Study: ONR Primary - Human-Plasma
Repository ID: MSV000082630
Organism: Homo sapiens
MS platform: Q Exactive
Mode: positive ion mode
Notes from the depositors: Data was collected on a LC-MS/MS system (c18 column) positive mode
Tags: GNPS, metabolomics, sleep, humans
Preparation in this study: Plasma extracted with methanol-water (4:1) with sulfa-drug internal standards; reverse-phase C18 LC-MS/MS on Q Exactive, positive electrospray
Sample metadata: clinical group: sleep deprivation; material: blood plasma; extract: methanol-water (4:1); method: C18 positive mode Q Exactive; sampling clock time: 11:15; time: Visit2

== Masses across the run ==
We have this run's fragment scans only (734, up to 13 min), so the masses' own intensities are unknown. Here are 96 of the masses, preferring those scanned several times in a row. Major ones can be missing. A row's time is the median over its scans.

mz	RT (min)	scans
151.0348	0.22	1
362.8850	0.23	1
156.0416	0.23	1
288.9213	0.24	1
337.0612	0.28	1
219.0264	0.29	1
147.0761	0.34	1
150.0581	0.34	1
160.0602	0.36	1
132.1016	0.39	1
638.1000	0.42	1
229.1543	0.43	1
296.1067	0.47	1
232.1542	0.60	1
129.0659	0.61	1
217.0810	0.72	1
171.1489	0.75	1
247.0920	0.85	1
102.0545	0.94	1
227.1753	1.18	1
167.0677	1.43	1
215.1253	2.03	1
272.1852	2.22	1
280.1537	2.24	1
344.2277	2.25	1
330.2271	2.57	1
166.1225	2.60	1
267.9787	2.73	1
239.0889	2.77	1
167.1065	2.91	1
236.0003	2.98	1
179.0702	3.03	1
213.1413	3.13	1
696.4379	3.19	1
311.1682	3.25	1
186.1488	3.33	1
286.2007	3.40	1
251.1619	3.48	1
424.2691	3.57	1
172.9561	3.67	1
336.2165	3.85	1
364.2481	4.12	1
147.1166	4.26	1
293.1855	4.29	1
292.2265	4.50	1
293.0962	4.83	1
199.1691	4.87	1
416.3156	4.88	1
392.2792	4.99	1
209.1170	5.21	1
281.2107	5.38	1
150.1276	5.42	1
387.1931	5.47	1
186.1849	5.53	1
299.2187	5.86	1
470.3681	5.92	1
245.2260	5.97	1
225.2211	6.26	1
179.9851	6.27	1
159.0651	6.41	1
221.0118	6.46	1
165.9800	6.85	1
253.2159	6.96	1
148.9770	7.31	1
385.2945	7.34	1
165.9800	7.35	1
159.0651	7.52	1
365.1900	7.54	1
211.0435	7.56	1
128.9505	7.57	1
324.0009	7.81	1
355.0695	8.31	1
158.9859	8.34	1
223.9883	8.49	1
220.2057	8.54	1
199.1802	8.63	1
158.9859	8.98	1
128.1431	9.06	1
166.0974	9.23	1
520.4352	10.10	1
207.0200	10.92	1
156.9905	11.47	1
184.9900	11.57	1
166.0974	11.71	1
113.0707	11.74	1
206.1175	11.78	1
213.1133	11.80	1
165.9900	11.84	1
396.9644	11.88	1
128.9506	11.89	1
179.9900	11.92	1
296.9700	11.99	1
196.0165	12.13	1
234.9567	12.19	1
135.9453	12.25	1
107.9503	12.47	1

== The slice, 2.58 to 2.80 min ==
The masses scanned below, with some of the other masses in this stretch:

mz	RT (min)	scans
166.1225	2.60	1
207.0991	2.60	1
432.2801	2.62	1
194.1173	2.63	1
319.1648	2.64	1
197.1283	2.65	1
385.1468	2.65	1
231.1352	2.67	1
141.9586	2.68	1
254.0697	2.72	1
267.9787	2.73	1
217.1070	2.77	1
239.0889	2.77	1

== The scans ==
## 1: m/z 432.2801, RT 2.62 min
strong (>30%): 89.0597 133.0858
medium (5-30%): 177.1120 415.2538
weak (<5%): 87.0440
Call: Likely Nonaethylene glycol, OCCOCCOCCOCCOCCOCCOCCOCCOCCO (C18H38O10, [M+NH4]+). Confidence 0.88. Class: Organooxygen compounds.
Possible structures for C18H38O10 [M+NH4]+ (probability): Nonaethylene glycol, OCCOCCOCCOCCOCCOCCOCCOCCOCCO 0.88; other 0.12
Assigned peaks: 87.0440 C4H7O2+; 89.0597 C4H9O2+ (piece *CCOCCO); 133.0858 C6H13O3+ (piece *CCOCCOCCO); 177.1120 C8H17O4+ (piece *CCOCCOCCOCCO); 415.2538 C18H39O10+ (NH3 lost)

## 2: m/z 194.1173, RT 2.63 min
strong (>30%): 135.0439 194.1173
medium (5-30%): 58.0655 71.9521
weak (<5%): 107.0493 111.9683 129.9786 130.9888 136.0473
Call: [M]+ of C11H16NO2; a weak lead is (4-carboxyphenyl)methyl-trimethylazanium, C[N+](C)(C)Cc1ccc(C(=O)O)cc1 or something close to it. Confidence 0.52.
Possible structures for C11H16NO2 [M]+ (probability): (4-carboxyphenyl)methyl-trimethylazanium, C[N+](C)(C)Cc1ccc(C(=O)O)cc1 0.39; (3-carboxyphenyl)methyl-trimethylazanium, C[N+](C)(C)Cc1cccc(C(=O)O)c1 0.06; other 0.55
Assigned peaks: 58.0655 C3H8N+ (C8H8O2 lost); 107.0493 C7H7O+ (C4H9NO lost); 135.0439 C8H7O2+ (C3H9N lost); 194.1173 C11H16NO2+ precursor

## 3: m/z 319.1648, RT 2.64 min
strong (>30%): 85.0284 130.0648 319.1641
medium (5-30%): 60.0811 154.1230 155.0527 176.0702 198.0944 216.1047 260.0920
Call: Tentatively C[N+](C)(C)CC(CC(=O)[O-])OC(=O)Cc1c[nH]c2ccccc12 (C17H22N2O4, [M+H]+). Confidence 0.61.
Possible structures for C17H22N2O4 [M+H]+ (probability): C[N+](C)(C)CC(CC(=O)[O-])OC(=O)Cc1c[nH]c2ccccc12 0.61; C[N+](C)(C)CC(CC(=O)[O-])OC(=O)Cn1ccc2ccccc21 (in silico) 0.03; other 0.36
Assigned peaks: 60.0811 C3H10N+; 85.0284 C4H5O2+; 130.0648 C9H8N+ (C8H15NO4 lost); 154.1230 C9H16NO+ (C8H7NO3 lost); 176.0702 C10H10NO2+ (C7H13NO2 lost); 260.0920 C14H14NO4+ (C3H9N lost); 319.1641 C17H23N2O4+ precursor

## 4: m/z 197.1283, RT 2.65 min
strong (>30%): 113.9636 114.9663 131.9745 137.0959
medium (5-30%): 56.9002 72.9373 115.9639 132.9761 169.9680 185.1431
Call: Ion formula C10H17N2O2+; adduct and structure open. This scan alone may not settle the call. Much of the strong signal is not assigned to this ion.

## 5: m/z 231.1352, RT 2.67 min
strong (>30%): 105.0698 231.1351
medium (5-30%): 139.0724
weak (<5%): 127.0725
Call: Tentatively 2-N-[(2-methylphenyl)methyl]-1,3,5-triazine-2,4,6-triamine, Cc1ccccc1CNc1nc(N)nc(N)n1 (C11H14N6, [M+H]+). Confidence 0.51. Class: Benzene and substituted derivatives.
Possible structures for C11H14N6 [M+H]+ (probability): 2-N-[(2-methylphenyl)methyl]-1,3,5-triazine-2,4,6-triamine, Cc1ccccc1CNc1nc(N)nc(N)n1 0.51; 2-N-[(4-methylphenyl)methyl]-1,3,5-triazine-2,4,6-triamine, Cc1ccc(CNc2nc(N)nc(N)n2)cc1 0.04; other 0.45

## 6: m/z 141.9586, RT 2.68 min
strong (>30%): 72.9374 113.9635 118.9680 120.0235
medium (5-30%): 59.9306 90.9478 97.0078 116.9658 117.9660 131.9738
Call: Reads as inorganic or metal-containing ion. Confidence 0.80.

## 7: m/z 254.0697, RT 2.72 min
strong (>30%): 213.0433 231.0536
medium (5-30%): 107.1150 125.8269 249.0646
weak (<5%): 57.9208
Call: Reads as metal adduct ion. Confidence 0.73.

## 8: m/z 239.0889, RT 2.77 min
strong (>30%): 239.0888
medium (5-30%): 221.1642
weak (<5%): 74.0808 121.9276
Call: Tentative composition C10H16NaO5+. This ion alone may not settle the call.

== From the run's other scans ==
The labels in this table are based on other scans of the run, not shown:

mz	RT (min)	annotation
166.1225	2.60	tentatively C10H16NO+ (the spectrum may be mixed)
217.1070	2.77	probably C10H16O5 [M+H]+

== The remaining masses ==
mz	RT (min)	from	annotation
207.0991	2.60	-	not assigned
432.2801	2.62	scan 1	likely Nonaethylene glycol, C18H38O10 [M+NH4]+, usually a lab contaminant
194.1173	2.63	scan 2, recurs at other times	tentatively (4-carboxyphenyl)methyl-trimethylazanium or an isomer, C11H16NO2 [M]+, usually a lab contaminant (perhaps background, or a peak's tail)
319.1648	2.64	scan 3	tentatively C[N+](C)(C)CC(CC(=O)[O-])OC(=O)Cc1c[nH]c2ccccc12, C17H22N2O4 [M+H]+
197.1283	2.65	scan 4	probably C10H17N2O2+ (the spectrum may be mixed)
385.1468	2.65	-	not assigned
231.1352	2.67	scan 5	tentatively 2-N-[(2-methylphenyl)methyl]-1,3,5-triazine-2,4,6-triamine, C11H14N6 [M+H]+
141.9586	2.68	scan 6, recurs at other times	probably an inorganic or metal-containing ion (perhaps background, or a peak's tail)
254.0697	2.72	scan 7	probably a metal adduct ion
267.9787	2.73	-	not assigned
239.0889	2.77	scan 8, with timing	probably [M+Na]+ of the molecule that gives 217.1070 (C10H16O5)

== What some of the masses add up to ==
- At 2.77 min, 2 masses probably come from one molecule, C10H16O5: 217.1070 [M+H]+ and 239.0889 [M+Na]+.